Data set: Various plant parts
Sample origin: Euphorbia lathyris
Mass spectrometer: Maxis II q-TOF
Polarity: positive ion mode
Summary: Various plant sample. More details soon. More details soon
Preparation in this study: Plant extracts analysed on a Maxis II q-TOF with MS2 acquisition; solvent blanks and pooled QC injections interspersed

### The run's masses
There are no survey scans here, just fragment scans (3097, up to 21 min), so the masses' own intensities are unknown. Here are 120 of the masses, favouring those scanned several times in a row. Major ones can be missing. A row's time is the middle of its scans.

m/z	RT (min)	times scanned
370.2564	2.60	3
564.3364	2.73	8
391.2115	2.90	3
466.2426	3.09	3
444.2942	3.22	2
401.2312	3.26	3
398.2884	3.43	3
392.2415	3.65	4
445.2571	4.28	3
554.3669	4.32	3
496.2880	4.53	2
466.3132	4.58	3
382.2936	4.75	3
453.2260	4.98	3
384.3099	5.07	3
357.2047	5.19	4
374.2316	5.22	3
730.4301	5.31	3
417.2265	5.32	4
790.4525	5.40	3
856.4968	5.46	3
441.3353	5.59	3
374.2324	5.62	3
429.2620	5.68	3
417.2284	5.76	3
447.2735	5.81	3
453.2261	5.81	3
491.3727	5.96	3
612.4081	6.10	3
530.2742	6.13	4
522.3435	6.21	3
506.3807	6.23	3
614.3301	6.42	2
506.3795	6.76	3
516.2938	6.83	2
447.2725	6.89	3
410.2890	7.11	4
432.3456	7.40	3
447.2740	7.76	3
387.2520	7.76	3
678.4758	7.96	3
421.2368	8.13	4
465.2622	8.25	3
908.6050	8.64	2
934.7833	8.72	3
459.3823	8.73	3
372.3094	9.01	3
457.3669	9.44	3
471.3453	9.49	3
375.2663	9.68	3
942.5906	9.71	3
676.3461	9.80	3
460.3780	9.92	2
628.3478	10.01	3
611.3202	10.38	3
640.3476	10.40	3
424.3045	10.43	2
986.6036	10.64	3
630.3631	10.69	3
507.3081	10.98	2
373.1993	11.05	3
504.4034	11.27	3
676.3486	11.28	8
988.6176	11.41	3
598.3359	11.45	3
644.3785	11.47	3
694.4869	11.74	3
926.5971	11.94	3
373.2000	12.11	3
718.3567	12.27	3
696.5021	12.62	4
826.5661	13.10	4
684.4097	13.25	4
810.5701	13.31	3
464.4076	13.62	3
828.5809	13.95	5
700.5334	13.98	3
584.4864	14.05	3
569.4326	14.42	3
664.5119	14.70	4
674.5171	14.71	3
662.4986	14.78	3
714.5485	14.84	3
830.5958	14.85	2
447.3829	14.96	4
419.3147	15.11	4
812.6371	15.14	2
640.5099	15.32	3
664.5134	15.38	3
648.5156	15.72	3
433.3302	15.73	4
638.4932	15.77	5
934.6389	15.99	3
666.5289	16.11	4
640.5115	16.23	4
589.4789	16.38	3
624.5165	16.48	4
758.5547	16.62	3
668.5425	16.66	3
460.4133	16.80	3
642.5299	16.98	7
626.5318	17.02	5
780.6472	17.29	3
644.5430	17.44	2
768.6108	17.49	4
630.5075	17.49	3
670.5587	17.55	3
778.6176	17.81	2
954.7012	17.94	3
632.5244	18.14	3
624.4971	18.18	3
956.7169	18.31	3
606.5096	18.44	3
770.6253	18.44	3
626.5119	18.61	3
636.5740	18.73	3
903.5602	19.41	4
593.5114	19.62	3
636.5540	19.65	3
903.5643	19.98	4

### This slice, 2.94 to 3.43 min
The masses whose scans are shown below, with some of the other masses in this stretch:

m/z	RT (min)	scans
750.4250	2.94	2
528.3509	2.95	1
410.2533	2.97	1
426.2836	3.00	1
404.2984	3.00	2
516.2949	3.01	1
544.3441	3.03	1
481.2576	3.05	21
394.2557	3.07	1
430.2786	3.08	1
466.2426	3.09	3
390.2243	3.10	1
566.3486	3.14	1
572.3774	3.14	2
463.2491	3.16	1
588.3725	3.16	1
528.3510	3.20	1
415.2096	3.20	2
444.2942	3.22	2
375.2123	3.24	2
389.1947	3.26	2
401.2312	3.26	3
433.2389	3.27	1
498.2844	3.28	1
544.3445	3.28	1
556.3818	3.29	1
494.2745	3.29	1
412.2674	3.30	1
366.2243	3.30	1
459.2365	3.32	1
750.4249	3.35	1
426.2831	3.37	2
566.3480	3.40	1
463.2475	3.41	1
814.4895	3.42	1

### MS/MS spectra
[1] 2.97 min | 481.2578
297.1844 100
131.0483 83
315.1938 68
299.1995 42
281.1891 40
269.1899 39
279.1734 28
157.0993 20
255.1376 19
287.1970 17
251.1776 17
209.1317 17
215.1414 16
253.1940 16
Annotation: Tentatively jolkinol A, CC1CC2(OC(=O)C=Cc3ccccc3)C(=O)C(CO)=CC3C(CCC4(C)OC4C2C1O)C3(C)C or a related isomer (C29H36O6, [M+H]+).
Annotated peaks:
  131.0483 = C9H7O+
  157.0993 = C12H13+
  209.1317 = C16H17+
  215.1414 = C15H19O+
  251.1776 = C19H23+
  253.1940 = C19H25+
  255.1376 = C17H19O2+
  269.1899 = C19H25O+
  279.1734 = C20H23O+
  281.1891 = C20H25O+
  297.1844 = C20H25O2+
  299.1995 = C20H27O2+
  315.1938 = C20H27O3+
Candidates for C29H36O6 [M+H]+, with the chance of each:
  jolkinol A, CC1CC2(OC(=O)C=Cc3ccccc3)C(=O)C(CO)=CC3C(CCC4(C)OC4C2C1O)C3(C)C (18%)
  something else (82%)

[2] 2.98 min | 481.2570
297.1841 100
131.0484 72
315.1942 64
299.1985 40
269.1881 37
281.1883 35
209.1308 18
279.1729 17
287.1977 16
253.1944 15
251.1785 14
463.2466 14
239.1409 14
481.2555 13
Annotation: Tentatively jolkinol A, CC1CC2(OC(=O)C=Cc3ccccc3)C(=O)C(CO)=CC3C(CCC4(C)OC4C2C1O)C3(C)C or a related isomer (C29H36O6, [M+H]+).
Annotated peaks:
  131.0484 = C9H7O+
  209.1308 = C16H17+
  239.1409 = C17H19O+
  251.1785 = C19H23+
  253.1944 = C19H25+
  269.1881 = C19H25O+
  279.1729 = C20H23O+
  281.1883 = C20H25O+
  287.1977 = C19H27O2+
  297.1841 = C20H25O2+
  299.1985 = C20H27O2+
  315.1942 = C20H27O3+
  463.2466 = C29H35O5+
  481.2555 = C29H37O6+ precursor
Candidates for C29H36O6 [M+H]+, with the chance of each:
  jolkinol A, CC1CC2(OC(=O)C=Cc3ccccc3)C(=O)C(CO)=CC3C(CCC4(C)OC4C2C1O)C3(C)C (18%)
  something else (82%)

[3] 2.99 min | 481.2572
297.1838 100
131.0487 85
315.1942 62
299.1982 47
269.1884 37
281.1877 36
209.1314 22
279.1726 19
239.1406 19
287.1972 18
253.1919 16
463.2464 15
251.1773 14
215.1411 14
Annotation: Tentatively jolkinol A, CC1CC2(OC(=O)C=Cc3ccccc3)C(=O)C(CO)=CC3C(CCC4(C)OC4C2C1O)C3(C)C or a related isomer (C29H36O6, [M+H]+).
Annotated peaks:
  131.0487 = C9H7O+
  209.1314 = C16H17+
  215.1411 = C15H19O+
  239.1406 = C17H19O+
  251.1773 = C19H23+
  253.1919 = C19H25+
  269.1884 = C19H25O+
  279.1726 = C20H23O+
  281.1877 = C20H25O+
  287.1972 = C19H27O2+
  297.1838 = C20H25O2+
  299.1982 = C20H27O2+
  315.1942 = C20H27O3+
  463.2464 = C29H35O5+
Candidates for C29H36O6 [M+H]+, with the chance of each:
  jolkinol A, CC1CC2(OC(=O)C=Cc3ccccc3)C(=O)C(CO)=CC3C(CCC4(C)OC4C2C1O)C3(C)C (18%)
  something else (82%)

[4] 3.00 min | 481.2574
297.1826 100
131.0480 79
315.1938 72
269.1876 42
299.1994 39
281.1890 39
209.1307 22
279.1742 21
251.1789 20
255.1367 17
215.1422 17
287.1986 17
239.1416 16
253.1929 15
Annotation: Tentatively jolkinol A, CC1CC2(OC(=O)C=Cc3ccccc3)C(=O)C(CO)=CC3C(CCC4(C)OC4C2C1O)C3(C)C or a related isomer (C29H36O6, [M+H]+).
Annotated peaks:
  131.0480 = C9H7O+
  209.1307 = C16H17+
  215.1422 = C15H19O+
  239.1416 = C17H19O+
  251.1789 = C19H23+
  253.1929 = C19H25+
  255.1367 = C17H19O2+
  269.1876 = C19H25O+
  279.1742 = C20H23O+
  281.1890 = C20H25O+
  287.1986 = C19H27O2+
  297.1826 = C20H25O2+
  299.1994 = C20H27O2+
  315.1938 = C20H27O3+
Candidates for C29H36O6 [M+H]+, with the chance of each:
  jolkinol A, CC1CC2(OC(=O)C=Cc3ccccc3)C(=O)C(CO)=CC3C(CCC4(C)OC4C2C1O)C3(C)C (18%)
  something else (82%)

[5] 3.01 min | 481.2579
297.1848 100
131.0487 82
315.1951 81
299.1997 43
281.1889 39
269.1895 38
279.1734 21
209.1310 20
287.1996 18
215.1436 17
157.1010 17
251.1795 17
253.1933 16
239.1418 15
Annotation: Tentatively jolkinol A, CC1CC2(OC(=O)C=Cc3ccccc3)C(=O)C(CO)=CC3C(CCC4(C)OC4C2C1O)C3(C)C or a related isomer (C29H36O6, [M+H]+).
Annotated peaks:
  131.0487 = C9H7O+
  157.1010 = C12H13+
  209.1310 = C16H17+
  239.1418 = C17H19O+
  251.1795 = C19H23+
  253.1933 = C19H25+
  269.1895 = C19H25O+
  279.1734 = C20H23O+
  281.1889 = C20H25O+
  287.1996 = C19H27O2+
  297.1848 = C20H25O2+
  299.1997 = C20H27O2+
  315.1951 = C20H27O3+
Candidates for C29H36O6 [M+H]+, with the chance of each:
  jolkinol A, CC1CC2(OC(=O)C=Cc3ccccc3)C(=O)C(CO)=CC3C(CCC4(C)OC4C2C1O)C3(C)C (18%)
  something else (82%)

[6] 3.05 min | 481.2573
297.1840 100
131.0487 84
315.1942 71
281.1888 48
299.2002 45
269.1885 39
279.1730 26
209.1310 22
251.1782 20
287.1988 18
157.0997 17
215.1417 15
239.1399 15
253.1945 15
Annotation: Tentatively jolkinol A, CC1CC2(OC(=O)C=Cc3ccccc3)C(=O)C(CO)=CC3C(CCC4(C)OC4C2C1O)C3(C)C or a related isomer (C29H36O6, [M+H]+).
Annotated peaks:
  131.0487 = C9H7O+
  157.0997 = C12H13+
  209.1310 = C16H17+
  215.1417 = C15H19O+
  251.1782 = C19H23+
  253.1945 = C19H25+
  269.1885 = C19H25O+
  279.1730 = C20H23O+
  281.1888 = C20H25O+
  287.1988 = C19H27O2+
  297.1840 = C20H25O2+
  299.2002 = C20H27O2+
  315.1942 = C20H27O3+
Candidates for C29H36O6 [M+H]+, with the chance of each:
  jolkinol A, CC1CC2(OC(=O)C=Cc3ccccc3)C(=O)C(CO)=CC3C(CCC4(C)OC4C2C1O)C3(C)C (18%)
  something else (82%)

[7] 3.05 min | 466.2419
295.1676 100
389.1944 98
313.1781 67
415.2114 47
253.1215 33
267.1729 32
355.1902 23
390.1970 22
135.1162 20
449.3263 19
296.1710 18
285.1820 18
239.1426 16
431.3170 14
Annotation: Likely formula C24H32O8 ([M+NH4]+, ion C24H36NO8+).
Annotated peaks:
  135.1162 = C10H15+
  239.1426 = C17H19O+
  253.1215 = C17H17O2+
  267.1729 = C19H23O+
  285.1820 = C19H25O2+
  313.1781 = C20H25O3+
  355.1902 = C22H27O4+
  389.1944 = C22H29O6+

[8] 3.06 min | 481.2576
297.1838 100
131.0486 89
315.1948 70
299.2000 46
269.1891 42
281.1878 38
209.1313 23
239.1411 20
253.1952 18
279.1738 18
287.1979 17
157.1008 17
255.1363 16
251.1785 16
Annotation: Tentatively jolkinol A, CC1CC2(OC(=O)C=Cc3ccccc3)C(=O)C(CO)=CC3C(CCC4(C)OC4C2C1O)C3(C)C or a related isomer (C29H36O6, [M+H]+).
Annotated peaks:
  131.0486 = C9H7O+
  157.1008 = C12H13+
  209.1313 = C16H17+
  239.1411 = C17H19O+
  251.1785 = C19H23+
  253.1952 = C19H25+
  255.1363 = C17H19O2+
  269.1891 = C19H25O+
  279.1738 = C20H23O+
  281.1878 = C20H25O+
  287.1979 = C19H27O2+
  297.1838 = C20H25O2+
  299.2000 = C20H27O2+
  315.1948 = C20H27O3+
Candidates for C29H36O6 [M+H]+, with the chance of each:
  jolkinol A, CC1CC2(OC(=O)C=Cc3ccccc3)C(=O)C(CO)=CC3C(CCC4(C)OC4C2C1O)C3(C)C (18%)
  something else (82%)

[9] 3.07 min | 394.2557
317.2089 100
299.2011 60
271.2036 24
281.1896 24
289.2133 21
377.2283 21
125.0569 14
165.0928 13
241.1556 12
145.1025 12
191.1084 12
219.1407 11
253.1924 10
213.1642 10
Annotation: The ion is C22H36NO5+.
Annotated peaks:
  253.1924 = C19H25+
  271.2036 = C19H27O+
  281.1896 = C20H25O+
  289.2133 = C19H29O2+
  317.2089 = C20H29O3+
  377.2283 = C22H33O5+
Candidates for C22H32O5 [M+NH4]+, with the chance of each:
  Crassin-acetate, C=C1C(=O)OC2CC1C(OC(C)=O)CC(C)=CCCC(C)=CCCC2(C)O (18%)
  12,13-bisepieupalmerin acetate, C=C1C(=O)OC2C1CC1OC1(C)CCC=C(C)CCCC(C)C2OC(C)=O (5%)
  something else (77%)

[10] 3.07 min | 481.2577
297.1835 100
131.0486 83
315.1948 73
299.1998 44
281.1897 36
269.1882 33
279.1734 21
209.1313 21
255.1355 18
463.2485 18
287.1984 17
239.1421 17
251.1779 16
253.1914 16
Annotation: Tentatively jolkinol A, CC1CC2(OC(=O)C=Cc3ccccc3)C(=O)C(CO)=CC3C(CCC4(C)OC4C2C1O)C3(C)C or a related isomer (C29H36O6, [M+H]+).
Annotated peaks:
  131.0486 = C9H7O+
  209.1313 = C16H17+
  239.1421 = C17H19O+
  251.1779 = C19H23+
  255.1355 = C17H19O2+
  269.1882 = C19H25O+
  279.1734 = C20H23O+
  281.1897 = C20H25O+
  287.1984 = C19H27O2+
  297.1835 = C20H25O2+
  299.1998 = C20H27O2+
  315.1948 = C20H27O3+
Candidates for C29H36O6 [M+H]+, with the chance of each:
  jolkinol A, CC1CC2(OC(=O)C=Cc3ccccc3)C(=O)C(CO)=CC3C(CCC4(C)OC4C2C1O)C3(C)C (18%)
  something else (82%)

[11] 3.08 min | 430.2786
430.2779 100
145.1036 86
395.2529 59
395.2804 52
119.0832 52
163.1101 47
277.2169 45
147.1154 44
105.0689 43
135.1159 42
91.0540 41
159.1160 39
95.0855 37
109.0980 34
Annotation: Ion formula probably C22H40NO7+. Another ion of the same compound would help confirm this.

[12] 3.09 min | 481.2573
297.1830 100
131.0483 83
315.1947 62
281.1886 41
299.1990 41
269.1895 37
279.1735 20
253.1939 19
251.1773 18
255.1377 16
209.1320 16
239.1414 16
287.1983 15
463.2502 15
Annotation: Tentatively jolkinol A, CC1CC2(OC(=O)C=Cc3ccccc3)C(=O)C(CO)=CC3C(CCC4(C)OC4C2C1O)C3(C)C or a related isomer (C29H36O6, [M+H]+).
Annotated peaks:
  131.0483 = C9H7O+
  209.1320 = C16H17+
  239.1414 = C17H19O+
  251.1773 = C19H23+
  253.1939 = C19H25+
  255.1377 = C17H19O2+
  269.1895 = C19H25O+
  279.1735 = C20H23O+
  281.1886 = C20H25O+
  287.1983 = C19H27O2+
  297.1830 = C20H25O2+
  299.1990 = C20H27O2+
  315.1947 = C20H27O3+
Candidates for C29H36O6 [M+H]+, with the chance of each:
  jolkinol A, CC1CC2(OC(=O)C=Cc3ccccc3)C(=O)C(CO)=CC3C(CCC4(C)OC4C2C1O)C3(C)C (18%)
  something else (82%)

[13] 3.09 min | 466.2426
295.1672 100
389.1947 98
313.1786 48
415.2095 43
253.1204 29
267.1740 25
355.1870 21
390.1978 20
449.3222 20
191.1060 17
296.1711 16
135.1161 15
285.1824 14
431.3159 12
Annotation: Likely formula C24H32O8 ([M+NH4]+, ion C24H36NO8+).
Annotated peaks:
  135.1161 = C10H15+
  191.1060 = C12H15O2+
  253.1204 = C17H17O2+
  267.1740 = C19H23O+
  285.1824 = C19H25O2+
  313.1786 = C20H25O3+
  355.1870 = C22H27O4+
  389.1947 = C22H29O6+

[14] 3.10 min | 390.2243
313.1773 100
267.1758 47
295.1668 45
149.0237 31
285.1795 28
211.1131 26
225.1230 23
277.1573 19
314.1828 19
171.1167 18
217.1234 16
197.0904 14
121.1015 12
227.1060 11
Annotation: Ion formula probably C22H32NO5+.
Annotated peaks:
  171.1167 = C13H15+
  227.1060 = C15H15O2+
  277.1573 = C20H21O+
  295.1668 = C20H23O2+
  313.1773 = C20H25O3+

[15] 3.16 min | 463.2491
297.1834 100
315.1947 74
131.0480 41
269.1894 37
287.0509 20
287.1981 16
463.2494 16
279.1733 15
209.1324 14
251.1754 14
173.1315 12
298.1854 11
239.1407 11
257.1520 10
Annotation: Ion formula probably C29H35O5+. Another ion of the same compound would help confirm this.
Annotated peaks:
  131.0480 = C9H7O+
  173.1315 = C13H17+
  209.1324 = C16H17+
  239.1407 = C17H19O+
  257.1520 = C17H21O2+
  269.1894 = C19H25O+
  279.1733 = C20H23O+
  287.1981 = C19H27O2+
  297.1834 = C20H25O2+
  315.1947 = C20H27O3+
  463.2494 = C29H35O5+ precursor

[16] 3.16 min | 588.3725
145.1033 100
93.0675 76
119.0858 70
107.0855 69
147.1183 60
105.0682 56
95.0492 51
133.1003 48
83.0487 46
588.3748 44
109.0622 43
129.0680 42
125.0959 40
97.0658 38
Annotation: Ion formula probably C30H54NO10+. Another ion of the same compound would help confirm this.

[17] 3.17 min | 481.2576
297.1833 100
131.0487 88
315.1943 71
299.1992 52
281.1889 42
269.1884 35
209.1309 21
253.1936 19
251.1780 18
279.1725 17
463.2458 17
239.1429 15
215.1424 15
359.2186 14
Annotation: Tentatively jolkinol A, CC1CC2(OC(=O)C=Cc3ccccc3)C(=O)C(CO)=CC3C(CCC4(C)OC4C2C1O)C3(C)C or a related isomer (C29H36O6, [M+H]+).
Annotated peaks:
  131.0487 = C9H7O+
  209.1309 = C16H17+
  215.1424 = C15H19O+
  239.1429 = C17H19O+
  251.1780 = C19H23+
  253.1936 = C19H25+
  269.1884 = C19H25O+
  279.1725 = C20H23O+
  281.1889 = C20H25O+
  297.1833 = C20H25O2+
  299.1992 = C20H27O2+
  315.1943 = C20H27O3+
  359.2186 = C22H31O4+
  463.2458 = C29H35O5+
Candidates for C29H36O6 [M+H]+, with the chance of each:
  jolkinol A, CC1CC2(OC(=O)C=Cc3ccccc3)C(=O)C(CO)=CC3C(CCC4(C)OC4C2C1O)C3(C)C (18%)
  something else (82%)

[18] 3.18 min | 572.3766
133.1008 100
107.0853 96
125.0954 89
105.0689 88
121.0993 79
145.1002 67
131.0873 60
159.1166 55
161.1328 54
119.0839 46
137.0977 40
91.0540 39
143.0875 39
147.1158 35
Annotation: Likely formula C30H50O9 ([M+NH4]+, ion C30H54NO9+).
Annotated peaks:
  91.0540 = C7H7+
  105.0689 = C8H9+
  107.0853 = C8H11+
  119.0839 = C9H11+
  125.0954 = C8H13O+
  145.1002 = C11H13+
  147.1158 = C11H15+
  159.1166 = C12H15+

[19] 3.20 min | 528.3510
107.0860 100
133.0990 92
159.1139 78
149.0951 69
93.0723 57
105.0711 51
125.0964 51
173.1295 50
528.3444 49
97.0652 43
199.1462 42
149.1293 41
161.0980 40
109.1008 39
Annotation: The ion is C28H50NO8+.

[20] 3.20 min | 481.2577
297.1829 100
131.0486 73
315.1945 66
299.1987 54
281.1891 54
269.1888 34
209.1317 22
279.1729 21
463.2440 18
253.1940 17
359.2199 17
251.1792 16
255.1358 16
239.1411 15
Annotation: Tentatively jolkinol A, CC1CC2(OC(=O)C=Cc3ccccc3)C(=O)C(CO)=CC3C(CCC4(C)OC4C2C1O)C3(C)C or a related isomer (C29H36O6, [M+H]+).
Annotated peaks:
  131.0486 = C9H7O+
  209.1317 = C16H17+
  239.1411 = C17H19O+
  251.1792 = C19H23+
  253.1940 = C19H25+
  255.1358 = C17H19O2+
  269.1888 = C19H25O+
  279.1729 = C20H23O+
  281.1891 = C20H25O+
  297.1829 = C20H25O2+
  299.1987 = C20H27O2+
  315.1945 = C20H27O3+
  359.2199 = C22H31O4+
  463.2440 = C29H35O5+
Candidates for C29H36O6 [M+H]+, with the chance of each:
  jolkinol A, CC1CC2(OC(=O)C=Cc3ccccc3)C(=O)C(CO)=CC3C(CCC4(C)OC4C2C1O)C3(C)C (18%)
  something else (82%)

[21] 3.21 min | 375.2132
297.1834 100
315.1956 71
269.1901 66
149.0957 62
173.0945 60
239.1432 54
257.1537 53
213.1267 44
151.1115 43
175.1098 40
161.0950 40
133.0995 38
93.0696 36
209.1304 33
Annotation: Ion formula probably C20H32NaO5+.
Annotated peaks:
  93.0696 = C7H9+
  149.0957 = C10H13O+
  151.1115 = C10H15O+
  161.0950 = C11H13O+
  173.0945 = C12H13O+
  175.1098 = C12H15O+
  239.1432 = C17H19O+
  257.1537 = C17H21O2+
  269.1901 = C19H25O+
  297.1834 = C20H25O2+
  315.1956 = C20H27O3+

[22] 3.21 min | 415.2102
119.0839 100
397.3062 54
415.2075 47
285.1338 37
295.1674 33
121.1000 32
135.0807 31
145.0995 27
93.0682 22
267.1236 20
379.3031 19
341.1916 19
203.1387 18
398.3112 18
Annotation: Ion formula probably C24H31O6+.

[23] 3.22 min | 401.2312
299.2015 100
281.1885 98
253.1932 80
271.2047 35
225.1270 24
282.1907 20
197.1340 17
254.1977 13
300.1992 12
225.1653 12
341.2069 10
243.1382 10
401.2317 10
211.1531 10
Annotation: The ion is C24H33O5+.
Annotated peaks:
  225.1270 = C16H17O+
  243.1382 = C16H19O2+
  253.1932 = C19H25+
  271.2047 = C19H27O+
  281.1885 = C20H25O+
  341.2069 = C22H29O3+
  401.2317 = C24H33O5+ precursor

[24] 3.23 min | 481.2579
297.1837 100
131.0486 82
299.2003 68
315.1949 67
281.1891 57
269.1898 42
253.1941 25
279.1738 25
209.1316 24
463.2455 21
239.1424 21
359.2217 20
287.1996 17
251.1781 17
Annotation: Tentatively jolkinol A, CC1CC2(OC(=O)C=Cc3ccccc3)C(=O)C(CO)=CC3C(CCC4(C)OC4C2C1O)C3(C)C or a related isomer (C29H36O6, [M+H]+).
Annotated peaks:
  131.0486 = C9H7O+
  209.1316 = C16H17+
  239.1424 = C17H19O+
  251.1781 = C19H23+
  253.1941 = C19H25+
  269.1898 = C19H25O+
  279.1738 = C20H23O+
  281.1891 = C20H25O+
  287.1996 = C19H27O2+
  297.1837 = C20H25O2+
  299.2003 = C20H27O2+
  315.1949 = C20H27O3+
  359.2217 = C22H31O4+
  463.2455 = C29H35O5+
Candidates for C29H36O6 [M+H]+, with the chance of each:
  jolkinol A, CC1CC2(OC(=O)C=Cc3ccccc3)C(=O)C(CO)=CC3C(CCC4(C)OC4C2C1O)C3(C)C (18%)
  something else (82%)

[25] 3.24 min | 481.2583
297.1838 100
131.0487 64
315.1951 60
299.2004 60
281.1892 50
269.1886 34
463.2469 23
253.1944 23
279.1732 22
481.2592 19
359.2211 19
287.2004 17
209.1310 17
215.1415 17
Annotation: Tentatively jolkinol A, CC1CC2(OC(=O)C=Cc3ccccc3)C(=O)C(CO)=CC3C(CCC4(C)OC4C2C1O)C3(C)C or a related isomer (C29H36O6, [M+H]+).
Annotated peaks:
  131.0487 = C9H7O+
  209.1310 = C16H17+
  215.1415 = C15H19O+
  253.1944 = C19H25+
  269.1886 = C19H25O+
  279.1732 = C20H23O+
  281.1892 = C20H25O+
  287.2004 = C19H27O2+
  297.1838 = C20H25O2+
  299.2004 = C20H27O2+
  315.1951 = C20H27O3+
  359.2211 = C22H31O4+
  463.2469 = C29H35O5+
  481.2592 = C29H37O6+ precursor
Candidates for C29H36O6 [M+H]+, with the chance of each:
  jolkinol A, CC1CC2(OC(=O)C=Cc3ccccc3)C(=O)C(CO)=CC3C(CCC4(C)OC4C2C1O)C3(C)C (18%)
  something else (82%)

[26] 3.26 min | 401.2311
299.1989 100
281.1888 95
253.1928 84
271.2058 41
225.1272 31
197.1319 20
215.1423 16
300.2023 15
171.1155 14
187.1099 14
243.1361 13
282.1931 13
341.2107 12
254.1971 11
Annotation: The ion is C24H33O5+.
Annotated peaks:
  171.1155 = C13H15+
  187.1099 = C13H15O+
  197.1319 = C15H17+
  215.1423 = C15H19O+
  225.1272 = C16H17O+
  243.1361 = C16H19O2+
  253.1928 = C19H25+
  271.2058 = C19H27O+
  281.1888 = C20H25O+
  299.1989 = C20H27O2+
  341.2107 = C22H29O3+

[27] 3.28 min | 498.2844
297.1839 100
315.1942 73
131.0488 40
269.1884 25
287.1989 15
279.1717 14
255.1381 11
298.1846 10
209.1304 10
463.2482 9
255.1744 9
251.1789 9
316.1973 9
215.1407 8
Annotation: Likely formula C29H36O6 ([M+NH4]+, ion C29H40NO6+).
Annotated peaks:
  131.0488 = C9H7O+
  209.1304 = C16H17+
  215.1407 = C15H19O+
  251.1789 = C19H23+
  255.1381 = C17H19O2+
  255.1744 = C18H23O+
  269.1884 = C19H25O+
  279.1717 = C20H23O+
  287.1989 = C19H27O2+
  297.1839 = C20H25O2+
  315.1942 = C20H27O3+
  463.2482 = C29H35O5+

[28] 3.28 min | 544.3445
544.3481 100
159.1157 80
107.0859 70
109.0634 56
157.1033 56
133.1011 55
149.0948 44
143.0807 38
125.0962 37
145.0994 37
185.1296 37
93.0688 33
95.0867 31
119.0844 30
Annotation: Ion formula probably C28H50NO9+.
Annotated peaks:
  93.0688 = C7H9+
  107.0859 = C8H11+
  109.0634 = C7H9O+
  119.0844 = C9H11+
  125.0962 = C8H13O+
  145.0994 = C11H13+
  149.0948 = C10H13O+
  159.1157 = C12H15+
  544.3481 = C28H50NO9+ precursor

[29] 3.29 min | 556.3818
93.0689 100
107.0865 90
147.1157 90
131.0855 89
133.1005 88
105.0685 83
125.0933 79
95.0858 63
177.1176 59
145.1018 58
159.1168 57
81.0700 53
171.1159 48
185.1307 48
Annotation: The ion is C30H54NO8+. Class: Prenol lipids. This scan alone may not settle the call.
Annotated peaks:
  81.0700 = C6H9+
  93.0689 = C7H9+
  95.0858 = C7H11+
  105.0685 = C8H9+
  131.0855 = C10H11+
  147.1157 = C11H15+
  159.1168 = C12H15+
  171.1159 = C13H15+
  185.1307 = C14H17+

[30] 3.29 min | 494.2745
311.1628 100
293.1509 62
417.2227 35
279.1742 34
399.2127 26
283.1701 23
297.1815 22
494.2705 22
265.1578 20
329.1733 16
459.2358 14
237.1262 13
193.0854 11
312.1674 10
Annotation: The ion is C26H40NO8+.

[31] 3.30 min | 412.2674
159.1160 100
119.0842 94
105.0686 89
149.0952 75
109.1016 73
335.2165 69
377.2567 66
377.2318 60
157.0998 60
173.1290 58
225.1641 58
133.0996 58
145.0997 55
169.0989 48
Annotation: The ion is C22H38NO6+.

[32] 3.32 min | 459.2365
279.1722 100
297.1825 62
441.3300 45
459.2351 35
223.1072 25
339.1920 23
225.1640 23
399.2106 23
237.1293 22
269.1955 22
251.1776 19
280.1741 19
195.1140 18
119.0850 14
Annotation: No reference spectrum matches. Formula: undetermined. Neutral losses: C6H10O5 to 297.1825, C6H12O6 to 279.1722. Small ions: 119.0850 C9H11+.

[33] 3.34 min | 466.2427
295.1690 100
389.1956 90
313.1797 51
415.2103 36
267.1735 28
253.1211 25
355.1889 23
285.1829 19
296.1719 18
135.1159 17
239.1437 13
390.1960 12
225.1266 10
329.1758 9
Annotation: Likely formula C24H32O8 ([M+NH4]+, ion C24H36NO8+).
Annotated peaks:
  135.1159 = C10H15+
  225.1266 = C16H17O+
  253.1211 = C17H17O2+
  267.1735 = C19H23O+
  285.1829 = C19H25O2+
  313.1797 = C20H25O3+
  355.1889 = C22H27O4+
  389.1956 = C22H29O6+

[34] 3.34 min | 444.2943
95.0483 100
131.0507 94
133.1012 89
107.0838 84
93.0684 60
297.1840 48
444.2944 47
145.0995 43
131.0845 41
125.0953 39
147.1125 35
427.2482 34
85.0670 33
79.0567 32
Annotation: Ion formula probably C23H42NO7+.

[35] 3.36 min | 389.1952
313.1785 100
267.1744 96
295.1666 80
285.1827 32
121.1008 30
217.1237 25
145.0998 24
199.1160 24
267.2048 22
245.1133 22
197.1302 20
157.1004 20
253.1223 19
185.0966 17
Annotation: Ion formula probably C22H29O6+.
Annotated peaks:
  145.0998 = C11H13+
  157.1004 = C12H13+
  197.1302 = C15H17+
  253.1223 = C17H17O2+
  267.1744 = C19H23O+
  285.1827 = C19H25O2+
  295.1666 = C20H23O2+
  313.1785 = C20H25O3+

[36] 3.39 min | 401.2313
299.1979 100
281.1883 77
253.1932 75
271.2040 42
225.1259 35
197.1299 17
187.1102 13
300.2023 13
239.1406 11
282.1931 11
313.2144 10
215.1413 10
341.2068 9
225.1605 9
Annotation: The ion is C24H33O5+.
Annotated peaks:
  187.1102 = C13H15O+
  215.1413 = C15H19O+
  225.1259 = C16H17O+
  239.1406 = C17H19O+
  253.1932 = C19H25+
  271.2040 = C19H27O+
  281.1883 = C20H25O+
  299.1979 = C20H27O2+
  313.2144 = C21H29O2+

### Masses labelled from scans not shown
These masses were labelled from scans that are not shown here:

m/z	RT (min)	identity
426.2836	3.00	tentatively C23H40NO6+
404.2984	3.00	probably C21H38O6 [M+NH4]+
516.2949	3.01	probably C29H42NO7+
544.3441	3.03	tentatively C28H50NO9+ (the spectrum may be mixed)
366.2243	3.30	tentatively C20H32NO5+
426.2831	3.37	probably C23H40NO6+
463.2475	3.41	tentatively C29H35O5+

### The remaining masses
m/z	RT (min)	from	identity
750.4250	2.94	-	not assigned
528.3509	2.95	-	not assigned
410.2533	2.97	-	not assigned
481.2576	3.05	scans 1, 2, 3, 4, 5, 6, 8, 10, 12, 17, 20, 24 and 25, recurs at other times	tentatively jolkinol A or an isomer, C29H36O6 [M+H]+ (perhaps background, or a peak's tail)
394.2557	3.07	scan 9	C22H36NO5+
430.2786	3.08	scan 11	tentatively C22H40NO7+
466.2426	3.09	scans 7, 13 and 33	probably C24H32O8 [M+NH4]+
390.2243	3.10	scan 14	tentatively C22H32NO5+
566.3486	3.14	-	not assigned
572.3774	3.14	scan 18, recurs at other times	probably C30H50O9 [M+NH4]+ (perhaps background, or a peak's tail)
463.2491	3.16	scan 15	tentatively C29H35O5+
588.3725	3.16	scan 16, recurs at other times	tentatively C30H54NO10+ (perhaps background, or a peak's tail)
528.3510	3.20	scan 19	probably C28H50NO8+
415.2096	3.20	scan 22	tentatively C24H31O6+
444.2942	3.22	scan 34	tentatively C23H42NO7+
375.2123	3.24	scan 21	tentatively C20H32NaO5+
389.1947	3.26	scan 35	tentatively C22H29O6+
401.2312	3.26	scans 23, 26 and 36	C24H33O5+
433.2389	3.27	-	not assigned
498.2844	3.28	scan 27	probably C29H36O6 [M+NH4]+
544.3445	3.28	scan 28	tentatively C28H50NO9+
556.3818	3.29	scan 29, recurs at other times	probably C30H54NO8+ (perhaps background, or a peak's tail)
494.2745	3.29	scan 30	probably C26H40NO8+
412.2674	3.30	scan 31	probably C22H38NO6+
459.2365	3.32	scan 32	not assigned
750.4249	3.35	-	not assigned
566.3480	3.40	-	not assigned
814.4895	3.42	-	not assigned